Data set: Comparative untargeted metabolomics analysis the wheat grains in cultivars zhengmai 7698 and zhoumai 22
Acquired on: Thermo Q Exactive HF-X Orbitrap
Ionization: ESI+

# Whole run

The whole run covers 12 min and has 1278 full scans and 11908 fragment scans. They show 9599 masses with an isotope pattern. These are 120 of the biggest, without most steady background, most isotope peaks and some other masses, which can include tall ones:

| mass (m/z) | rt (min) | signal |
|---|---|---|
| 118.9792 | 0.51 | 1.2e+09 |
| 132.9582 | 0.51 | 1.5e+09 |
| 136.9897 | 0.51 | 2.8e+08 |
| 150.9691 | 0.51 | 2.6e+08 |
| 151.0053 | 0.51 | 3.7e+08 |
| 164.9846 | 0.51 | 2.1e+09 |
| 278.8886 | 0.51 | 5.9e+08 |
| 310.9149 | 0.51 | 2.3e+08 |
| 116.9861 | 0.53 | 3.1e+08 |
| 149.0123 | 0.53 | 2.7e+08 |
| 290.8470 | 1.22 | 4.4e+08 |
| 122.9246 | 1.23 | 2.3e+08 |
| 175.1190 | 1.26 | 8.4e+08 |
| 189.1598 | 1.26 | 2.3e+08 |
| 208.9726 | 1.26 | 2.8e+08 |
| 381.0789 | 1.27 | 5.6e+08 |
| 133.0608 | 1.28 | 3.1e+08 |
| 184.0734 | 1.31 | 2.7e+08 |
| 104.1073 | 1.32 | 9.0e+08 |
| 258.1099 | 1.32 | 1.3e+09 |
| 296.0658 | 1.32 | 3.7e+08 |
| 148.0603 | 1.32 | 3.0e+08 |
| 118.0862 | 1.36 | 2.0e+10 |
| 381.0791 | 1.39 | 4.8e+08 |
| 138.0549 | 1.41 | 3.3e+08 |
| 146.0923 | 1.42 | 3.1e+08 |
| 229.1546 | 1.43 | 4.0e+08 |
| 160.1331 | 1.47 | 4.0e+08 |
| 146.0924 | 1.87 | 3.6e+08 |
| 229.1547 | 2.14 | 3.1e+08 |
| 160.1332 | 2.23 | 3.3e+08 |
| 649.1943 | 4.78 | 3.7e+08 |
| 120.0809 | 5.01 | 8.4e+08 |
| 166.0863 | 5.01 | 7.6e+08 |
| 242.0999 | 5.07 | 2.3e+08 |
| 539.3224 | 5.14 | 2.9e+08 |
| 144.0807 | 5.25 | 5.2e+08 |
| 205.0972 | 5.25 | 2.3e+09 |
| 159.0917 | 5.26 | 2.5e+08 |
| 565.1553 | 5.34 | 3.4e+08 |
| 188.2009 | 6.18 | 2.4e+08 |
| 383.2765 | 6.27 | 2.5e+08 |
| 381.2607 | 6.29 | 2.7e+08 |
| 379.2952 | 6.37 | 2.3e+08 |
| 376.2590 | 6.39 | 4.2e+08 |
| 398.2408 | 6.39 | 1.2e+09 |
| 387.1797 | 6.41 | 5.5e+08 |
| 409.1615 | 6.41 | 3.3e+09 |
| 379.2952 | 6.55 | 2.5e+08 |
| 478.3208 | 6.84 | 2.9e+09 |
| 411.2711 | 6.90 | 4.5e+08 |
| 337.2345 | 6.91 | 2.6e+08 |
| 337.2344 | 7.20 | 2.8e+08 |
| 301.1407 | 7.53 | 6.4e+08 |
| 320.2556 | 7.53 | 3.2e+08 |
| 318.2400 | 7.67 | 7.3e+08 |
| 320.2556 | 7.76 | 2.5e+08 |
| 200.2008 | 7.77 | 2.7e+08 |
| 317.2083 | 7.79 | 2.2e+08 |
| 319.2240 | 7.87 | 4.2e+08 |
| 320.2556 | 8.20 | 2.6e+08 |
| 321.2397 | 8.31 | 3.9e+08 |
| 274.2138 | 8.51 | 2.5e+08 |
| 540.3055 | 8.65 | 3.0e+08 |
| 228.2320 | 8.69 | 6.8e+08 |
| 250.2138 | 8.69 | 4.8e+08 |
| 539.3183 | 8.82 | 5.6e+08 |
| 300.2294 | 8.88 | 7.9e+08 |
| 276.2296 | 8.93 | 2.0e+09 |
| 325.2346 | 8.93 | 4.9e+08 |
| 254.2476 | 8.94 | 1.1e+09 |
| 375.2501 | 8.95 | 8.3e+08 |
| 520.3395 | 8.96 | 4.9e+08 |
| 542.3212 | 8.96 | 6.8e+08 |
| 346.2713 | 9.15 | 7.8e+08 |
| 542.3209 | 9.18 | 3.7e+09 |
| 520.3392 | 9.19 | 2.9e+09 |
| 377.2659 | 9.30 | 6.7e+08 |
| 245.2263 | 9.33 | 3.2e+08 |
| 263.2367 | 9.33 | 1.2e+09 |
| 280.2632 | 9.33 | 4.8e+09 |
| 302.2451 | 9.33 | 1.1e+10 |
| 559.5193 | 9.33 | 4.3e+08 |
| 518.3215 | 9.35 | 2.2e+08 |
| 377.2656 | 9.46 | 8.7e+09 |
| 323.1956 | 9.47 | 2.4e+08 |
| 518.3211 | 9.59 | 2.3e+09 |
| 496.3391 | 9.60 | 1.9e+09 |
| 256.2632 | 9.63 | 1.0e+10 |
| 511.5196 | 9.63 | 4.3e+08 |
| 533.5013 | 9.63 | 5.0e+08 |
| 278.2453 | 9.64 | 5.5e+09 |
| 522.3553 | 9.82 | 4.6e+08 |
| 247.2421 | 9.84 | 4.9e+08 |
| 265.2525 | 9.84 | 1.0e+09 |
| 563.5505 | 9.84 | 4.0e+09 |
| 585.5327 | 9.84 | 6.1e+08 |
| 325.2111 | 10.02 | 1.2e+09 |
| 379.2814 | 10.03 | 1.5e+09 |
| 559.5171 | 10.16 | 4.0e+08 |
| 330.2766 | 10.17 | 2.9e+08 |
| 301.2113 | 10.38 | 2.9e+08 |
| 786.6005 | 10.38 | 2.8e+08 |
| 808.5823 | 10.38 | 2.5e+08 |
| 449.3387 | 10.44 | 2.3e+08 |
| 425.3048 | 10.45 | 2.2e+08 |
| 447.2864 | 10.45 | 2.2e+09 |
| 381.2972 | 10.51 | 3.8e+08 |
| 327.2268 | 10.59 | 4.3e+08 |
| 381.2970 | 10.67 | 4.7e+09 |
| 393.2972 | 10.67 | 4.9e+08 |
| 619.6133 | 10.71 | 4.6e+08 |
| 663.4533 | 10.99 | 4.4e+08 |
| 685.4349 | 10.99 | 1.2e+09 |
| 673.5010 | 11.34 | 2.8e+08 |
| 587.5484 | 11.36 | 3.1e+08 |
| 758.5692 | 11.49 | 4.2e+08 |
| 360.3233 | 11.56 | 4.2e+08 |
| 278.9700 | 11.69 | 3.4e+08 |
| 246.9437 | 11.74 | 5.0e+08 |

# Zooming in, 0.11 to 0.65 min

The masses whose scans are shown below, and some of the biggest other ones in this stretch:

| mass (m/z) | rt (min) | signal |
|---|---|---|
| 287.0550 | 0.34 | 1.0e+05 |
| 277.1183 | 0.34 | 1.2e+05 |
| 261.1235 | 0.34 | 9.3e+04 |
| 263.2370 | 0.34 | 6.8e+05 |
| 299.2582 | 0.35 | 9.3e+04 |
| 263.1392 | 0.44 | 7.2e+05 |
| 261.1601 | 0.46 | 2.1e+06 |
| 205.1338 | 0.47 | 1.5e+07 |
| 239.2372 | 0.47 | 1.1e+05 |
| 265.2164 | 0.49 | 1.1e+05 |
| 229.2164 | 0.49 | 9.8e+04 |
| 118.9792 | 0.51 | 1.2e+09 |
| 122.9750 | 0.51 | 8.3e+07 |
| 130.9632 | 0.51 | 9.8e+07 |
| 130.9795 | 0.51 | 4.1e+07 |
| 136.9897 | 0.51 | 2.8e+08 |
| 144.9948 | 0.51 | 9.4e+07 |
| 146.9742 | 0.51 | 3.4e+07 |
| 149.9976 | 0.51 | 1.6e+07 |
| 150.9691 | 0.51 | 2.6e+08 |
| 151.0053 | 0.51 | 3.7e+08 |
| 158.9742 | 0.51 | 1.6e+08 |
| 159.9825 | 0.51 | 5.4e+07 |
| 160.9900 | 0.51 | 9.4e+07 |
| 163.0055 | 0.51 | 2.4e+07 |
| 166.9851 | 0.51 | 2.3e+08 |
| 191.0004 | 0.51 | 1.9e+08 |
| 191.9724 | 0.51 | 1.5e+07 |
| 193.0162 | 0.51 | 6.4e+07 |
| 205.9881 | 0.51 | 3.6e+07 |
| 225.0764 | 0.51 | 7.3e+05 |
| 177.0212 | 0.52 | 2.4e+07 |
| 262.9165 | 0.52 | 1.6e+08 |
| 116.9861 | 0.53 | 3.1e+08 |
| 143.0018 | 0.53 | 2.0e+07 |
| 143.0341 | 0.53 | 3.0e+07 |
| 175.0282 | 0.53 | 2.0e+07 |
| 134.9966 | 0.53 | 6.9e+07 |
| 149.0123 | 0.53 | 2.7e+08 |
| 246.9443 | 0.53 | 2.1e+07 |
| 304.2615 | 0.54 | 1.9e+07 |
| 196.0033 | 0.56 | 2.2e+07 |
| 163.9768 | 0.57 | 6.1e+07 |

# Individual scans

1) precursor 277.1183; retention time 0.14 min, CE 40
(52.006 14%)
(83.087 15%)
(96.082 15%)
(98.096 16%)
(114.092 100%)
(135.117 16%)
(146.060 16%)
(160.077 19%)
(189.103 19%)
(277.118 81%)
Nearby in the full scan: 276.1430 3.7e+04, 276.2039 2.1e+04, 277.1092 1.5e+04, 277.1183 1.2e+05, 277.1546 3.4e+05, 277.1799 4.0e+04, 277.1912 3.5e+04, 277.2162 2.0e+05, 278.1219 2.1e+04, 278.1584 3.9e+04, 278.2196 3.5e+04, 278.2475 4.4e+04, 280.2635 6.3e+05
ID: Tentative composition C14H17N2O4+. (p = 0.73) The spectrum may be mixed.
Annotated peaks: 52.006 C2N2+•; 83.087 C6H11+; 98.096 C6H12N+; 114.092 C6H12NO+; 135.117 C10H15+; 146.060 C9H8NO+; 189.103 C11H13N2O+; 277.118 precursor

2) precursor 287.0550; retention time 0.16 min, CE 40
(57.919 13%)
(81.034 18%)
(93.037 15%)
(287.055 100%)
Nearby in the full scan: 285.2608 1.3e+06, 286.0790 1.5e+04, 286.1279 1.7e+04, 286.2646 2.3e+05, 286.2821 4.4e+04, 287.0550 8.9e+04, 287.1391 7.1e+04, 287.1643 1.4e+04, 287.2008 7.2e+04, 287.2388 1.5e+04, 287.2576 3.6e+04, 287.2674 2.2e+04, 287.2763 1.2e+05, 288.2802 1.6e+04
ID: Tentative composition C15H11O6+. The spectrum may be mixed.

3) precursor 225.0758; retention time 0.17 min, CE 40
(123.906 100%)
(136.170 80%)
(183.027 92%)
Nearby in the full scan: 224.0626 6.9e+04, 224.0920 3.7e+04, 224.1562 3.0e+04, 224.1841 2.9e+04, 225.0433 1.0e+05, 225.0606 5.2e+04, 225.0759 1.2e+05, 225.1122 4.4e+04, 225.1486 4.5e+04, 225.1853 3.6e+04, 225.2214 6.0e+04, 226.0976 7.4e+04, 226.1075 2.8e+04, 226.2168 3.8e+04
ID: Tentative composition C11H13O5+. This scan alone may not settle the call. Much of the strong signal is not assigned to this ion. The spectrum may be mixed.

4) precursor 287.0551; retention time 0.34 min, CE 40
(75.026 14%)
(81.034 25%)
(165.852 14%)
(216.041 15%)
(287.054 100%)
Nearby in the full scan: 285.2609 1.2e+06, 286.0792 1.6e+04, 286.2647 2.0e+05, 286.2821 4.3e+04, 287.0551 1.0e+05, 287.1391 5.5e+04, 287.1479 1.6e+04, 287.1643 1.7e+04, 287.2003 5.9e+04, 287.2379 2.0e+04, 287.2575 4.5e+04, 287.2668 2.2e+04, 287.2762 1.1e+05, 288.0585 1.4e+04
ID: Tentative composition C15H11O6+. The spectrum may be mixed.

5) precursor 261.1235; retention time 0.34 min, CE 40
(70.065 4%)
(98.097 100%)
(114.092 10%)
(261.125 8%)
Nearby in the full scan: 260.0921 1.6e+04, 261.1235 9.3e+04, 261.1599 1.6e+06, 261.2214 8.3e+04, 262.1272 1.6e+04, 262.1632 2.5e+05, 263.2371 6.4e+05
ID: Tentative composition C14H17N2O3+. (p = 0.84) The spectrum may be mixed.
Annotated peaks: 98.097 C6H12N+; 114.092 C6H12NO+; 261.125 precursor

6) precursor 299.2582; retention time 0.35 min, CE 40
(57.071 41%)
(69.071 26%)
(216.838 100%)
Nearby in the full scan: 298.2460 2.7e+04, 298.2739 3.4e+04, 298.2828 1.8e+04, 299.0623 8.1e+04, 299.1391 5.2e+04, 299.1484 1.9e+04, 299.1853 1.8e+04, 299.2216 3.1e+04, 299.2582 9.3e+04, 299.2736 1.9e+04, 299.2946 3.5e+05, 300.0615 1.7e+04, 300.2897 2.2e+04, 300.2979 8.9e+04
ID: Ion formula C18H35O3+; adduct and structure open. The spectrum may be mixed.

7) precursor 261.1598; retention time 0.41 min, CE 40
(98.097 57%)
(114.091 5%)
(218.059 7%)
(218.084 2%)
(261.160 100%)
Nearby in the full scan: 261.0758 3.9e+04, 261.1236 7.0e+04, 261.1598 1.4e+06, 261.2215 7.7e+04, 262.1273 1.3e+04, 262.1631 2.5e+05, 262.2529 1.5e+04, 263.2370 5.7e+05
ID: Ion formula C15H21N2O2+; adduct and structure open. (p = 1.00).
Annotated peaks: 98.097 C6H12N+; 114.091 C6H12NO+; 261.160 precursor

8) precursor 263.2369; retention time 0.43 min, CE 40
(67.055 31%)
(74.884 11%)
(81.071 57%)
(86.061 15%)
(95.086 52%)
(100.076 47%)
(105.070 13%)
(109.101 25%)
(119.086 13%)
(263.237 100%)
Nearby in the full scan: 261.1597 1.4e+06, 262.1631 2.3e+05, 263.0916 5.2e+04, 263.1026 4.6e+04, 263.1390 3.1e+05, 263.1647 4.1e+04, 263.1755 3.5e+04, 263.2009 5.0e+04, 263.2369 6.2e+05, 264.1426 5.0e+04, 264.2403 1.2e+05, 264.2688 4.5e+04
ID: Ion formula C18H31O+; adduct and structure open. (p = 1.00).
Annotated peaks: 67.055 C5H7+; 81.071 C6H9+; 95.086 C7H11+; 105.070 C8H9+; 109.101 C8H13+; 119.086 C9H11+; 263.237 precursor

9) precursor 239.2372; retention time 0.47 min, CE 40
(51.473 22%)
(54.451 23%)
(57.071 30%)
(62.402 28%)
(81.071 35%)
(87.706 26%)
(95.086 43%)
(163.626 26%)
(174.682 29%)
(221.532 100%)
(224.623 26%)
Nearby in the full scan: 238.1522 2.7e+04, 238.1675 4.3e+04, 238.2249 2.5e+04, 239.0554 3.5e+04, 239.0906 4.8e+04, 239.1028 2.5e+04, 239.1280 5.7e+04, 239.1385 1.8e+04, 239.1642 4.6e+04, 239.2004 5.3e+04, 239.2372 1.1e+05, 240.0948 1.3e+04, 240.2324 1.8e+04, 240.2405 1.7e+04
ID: Ion formula C16H31O+; adduct and structure open. Much of the strong signal is not assigned to this ion. The spectrum may be mixed.

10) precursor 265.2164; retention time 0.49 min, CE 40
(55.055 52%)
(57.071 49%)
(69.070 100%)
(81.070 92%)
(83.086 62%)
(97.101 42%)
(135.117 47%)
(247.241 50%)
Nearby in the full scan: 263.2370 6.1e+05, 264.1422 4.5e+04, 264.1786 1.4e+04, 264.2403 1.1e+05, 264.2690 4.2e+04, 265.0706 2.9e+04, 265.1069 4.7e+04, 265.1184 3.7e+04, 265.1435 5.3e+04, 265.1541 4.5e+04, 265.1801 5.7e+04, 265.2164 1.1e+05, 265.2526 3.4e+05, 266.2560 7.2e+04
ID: Tentatively 3,7,11-Trimethyl-2,6,10-dodecatrienyl acetate, CC(=O)OCC=C(C)CCC=C(C)CCC=C(C)C (C17H28O2, [M+H]+). (p = 0.59) The spectrum may be mixed.
Candidates for C17H28O2 [M+H]+, with the chance of each: 0.59 3,7,11-Trimethyl-2,6,10-dodecatrienyl acetate, CC(=O)OCC=C(C)CCC=C(C)CCC=C(C)C; 0.41 not listed
Annotated peaks: 55.055 C4H7+; 57.071 C4H9+; 69.070 C5H9+; 81.070 C6H9+; 83.086 C6H11+; 97.101 C7H13+; 135.117 C10H15+

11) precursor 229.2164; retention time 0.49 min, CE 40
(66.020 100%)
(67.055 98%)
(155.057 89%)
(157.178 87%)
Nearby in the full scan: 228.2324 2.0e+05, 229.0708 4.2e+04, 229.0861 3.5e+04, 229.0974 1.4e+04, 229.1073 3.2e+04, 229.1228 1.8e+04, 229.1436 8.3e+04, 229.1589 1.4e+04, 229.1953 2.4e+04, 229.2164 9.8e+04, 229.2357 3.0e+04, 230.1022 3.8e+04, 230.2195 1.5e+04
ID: C14H29O2+; most likely C14H28O2 as [M+H]+. No structure assigned. Much of the strong signal is not assigned to this ion. The spectrum may be mixed.

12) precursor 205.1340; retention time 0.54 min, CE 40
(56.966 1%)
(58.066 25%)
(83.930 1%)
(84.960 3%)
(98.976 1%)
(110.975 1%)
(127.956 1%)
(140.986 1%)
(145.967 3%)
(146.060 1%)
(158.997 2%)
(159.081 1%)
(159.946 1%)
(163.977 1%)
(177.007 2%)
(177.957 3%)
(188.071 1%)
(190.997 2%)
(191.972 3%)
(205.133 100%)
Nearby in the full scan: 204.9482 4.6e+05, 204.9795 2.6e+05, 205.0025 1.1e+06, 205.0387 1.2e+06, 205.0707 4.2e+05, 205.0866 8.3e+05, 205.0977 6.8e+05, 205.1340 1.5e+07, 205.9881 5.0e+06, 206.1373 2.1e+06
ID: Tentative composition C12H17N2O+. The call may need more than this one scan. (p = 0.82).
Candidates for C12H16N2O [M+H]+, with the chance of each: 0.36 N-Methylcytisine, CN1CC2CC(C1)c1cccc(=O)n1C2; 0.64 not listed
Annotated peaks: 58.066 C3H8N+; 146.060 C9H8NO+; 159.081 C11H11O+; 205.133 precursor

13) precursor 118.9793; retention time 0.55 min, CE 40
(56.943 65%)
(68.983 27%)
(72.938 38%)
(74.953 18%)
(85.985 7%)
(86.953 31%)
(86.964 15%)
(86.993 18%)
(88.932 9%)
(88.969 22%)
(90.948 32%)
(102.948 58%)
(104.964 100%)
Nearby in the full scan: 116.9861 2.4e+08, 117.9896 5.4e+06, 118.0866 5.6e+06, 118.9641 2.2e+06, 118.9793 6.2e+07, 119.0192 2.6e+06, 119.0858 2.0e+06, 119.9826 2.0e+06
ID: Reads as inorganic or metal-containing ion. (p = 0.80)

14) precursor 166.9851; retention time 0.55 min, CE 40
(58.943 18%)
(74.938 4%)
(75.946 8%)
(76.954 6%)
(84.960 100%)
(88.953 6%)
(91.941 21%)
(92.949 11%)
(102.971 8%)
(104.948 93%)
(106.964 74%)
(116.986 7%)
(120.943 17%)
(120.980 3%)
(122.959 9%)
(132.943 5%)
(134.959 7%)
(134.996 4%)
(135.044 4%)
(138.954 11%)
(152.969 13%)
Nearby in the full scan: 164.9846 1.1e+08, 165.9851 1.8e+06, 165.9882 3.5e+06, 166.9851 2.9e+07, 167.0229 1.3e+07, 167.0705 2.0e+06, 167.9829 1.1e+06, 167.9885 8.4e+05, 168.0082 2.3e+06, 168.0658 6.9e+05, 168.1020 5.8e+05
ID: Reads as inorganic or metal-containing ion. (p = 0.80)

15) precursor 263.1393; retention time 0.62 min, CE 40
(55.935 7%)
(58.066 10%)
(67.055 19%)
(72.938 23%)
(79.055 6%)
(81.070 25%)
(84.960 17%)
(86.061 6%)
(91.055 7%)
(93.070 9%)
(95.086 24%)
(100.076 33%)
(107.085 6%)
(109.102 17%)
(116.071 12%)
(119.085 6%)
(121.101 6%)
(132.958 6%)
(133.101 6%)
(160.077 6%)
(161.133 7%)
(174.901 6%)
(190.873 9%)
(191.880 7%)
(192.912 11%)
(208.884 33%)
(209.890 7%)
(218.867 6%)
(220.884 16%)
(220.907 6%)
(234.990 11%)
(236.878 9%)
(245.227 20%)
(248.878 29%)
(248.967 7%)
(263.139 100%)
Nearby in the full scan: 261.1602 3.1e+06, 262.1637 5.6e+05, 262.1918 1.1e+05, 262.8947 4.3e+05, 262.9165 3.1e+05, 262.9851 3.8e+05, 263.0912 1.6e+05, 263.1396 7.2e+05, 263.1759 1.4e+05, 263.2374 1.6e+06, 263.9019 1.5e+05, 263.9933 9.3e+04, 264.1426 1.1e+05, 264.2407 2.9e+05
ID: Tentative composition C14H19N2O3+. The call may need more than this one scan. The spectrum may be mixed.

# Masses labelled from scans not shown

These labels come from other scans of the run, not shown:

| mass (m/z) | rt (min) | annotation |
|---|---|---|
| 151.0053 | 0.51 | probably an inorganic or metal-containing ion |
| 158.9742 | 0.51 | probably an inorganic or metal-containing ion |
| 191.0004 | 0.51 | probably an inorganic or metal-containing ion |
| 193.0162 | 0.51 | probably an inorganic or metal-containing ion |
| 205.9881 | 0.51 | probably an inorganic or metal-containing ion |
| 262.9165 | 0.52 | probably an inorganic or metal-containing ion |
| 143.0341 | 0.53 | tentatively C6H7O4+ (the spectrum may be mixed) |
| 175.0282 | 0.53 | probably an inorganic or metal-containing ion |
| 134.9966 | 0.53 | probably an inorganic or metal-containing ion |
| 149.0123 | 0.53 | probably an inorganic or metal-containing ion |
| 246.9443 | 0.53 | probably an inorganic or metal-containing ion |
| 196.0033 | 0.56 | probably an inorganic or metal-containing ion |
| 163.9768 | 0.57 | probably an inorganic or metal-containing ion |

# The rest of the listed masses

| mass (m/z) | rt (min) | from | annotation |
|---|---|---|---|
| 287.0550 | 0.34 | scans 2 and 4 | tentatively C15H11O6+ (the spectrum may be mixed) |
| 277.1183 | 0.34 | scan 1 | tentatively C14H17N2O4+ (the spectrum may be mixed) |
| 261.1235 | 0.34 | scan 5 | tentatively C14H17N2O3+ (the spectrum may be mixed) |
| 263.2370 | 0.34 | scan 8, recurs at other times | C18H31O+ (perhaps background, or a peak's tail) |
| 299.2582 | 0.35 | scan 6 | probably C18H35O3+ (the spectrum may be mixed) |
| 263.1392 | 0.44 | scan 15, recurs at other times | tentatively C14H19N2O3+ (the spectrum may be mixed) (perhaps background, or a peak's tail) |
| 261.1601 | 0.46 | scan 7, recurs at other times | C15H21N2O2+ (perhaps background, or a peak's tail) |
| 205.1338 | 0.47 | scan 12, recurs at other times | tentatively C12H17N2O+ (perhaps background, or a peak's tail) |
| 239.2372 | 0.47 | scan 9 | probably C16H31O+ (the spectrum may be mixed) |
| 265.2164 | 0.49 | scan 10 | tentatively 3,7,11-Trimethyl-2,6,10-dodecatrienyl acetate, C17H28O2 [M+H]+ (the spectrum may be mixed) |
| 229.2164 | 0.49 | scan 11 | probably C14H28O2 [M+H]+ (the spectrum may be mixed) |
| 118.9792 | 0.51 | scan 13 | probably an inorganic or metal-containing ion |
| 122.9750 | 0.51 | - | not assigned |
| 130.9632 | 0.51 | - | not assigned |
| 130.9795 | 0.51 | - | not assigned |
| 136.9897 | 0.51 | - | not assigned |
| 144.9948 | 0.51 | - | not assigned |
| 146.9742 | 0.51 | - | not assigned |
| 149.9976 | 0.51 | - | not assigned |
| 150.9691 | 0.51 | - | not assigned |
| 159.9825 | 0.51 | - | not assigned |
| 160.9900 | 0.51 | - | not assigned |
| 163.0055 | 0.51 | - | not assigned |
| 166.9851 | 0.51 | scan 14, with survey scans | probably an isotope peak of 164.9846 |
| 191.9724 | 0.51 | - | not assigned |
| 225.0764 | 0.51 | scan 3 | tentatively C11H13O5+ (the spectrum may be mixed) |
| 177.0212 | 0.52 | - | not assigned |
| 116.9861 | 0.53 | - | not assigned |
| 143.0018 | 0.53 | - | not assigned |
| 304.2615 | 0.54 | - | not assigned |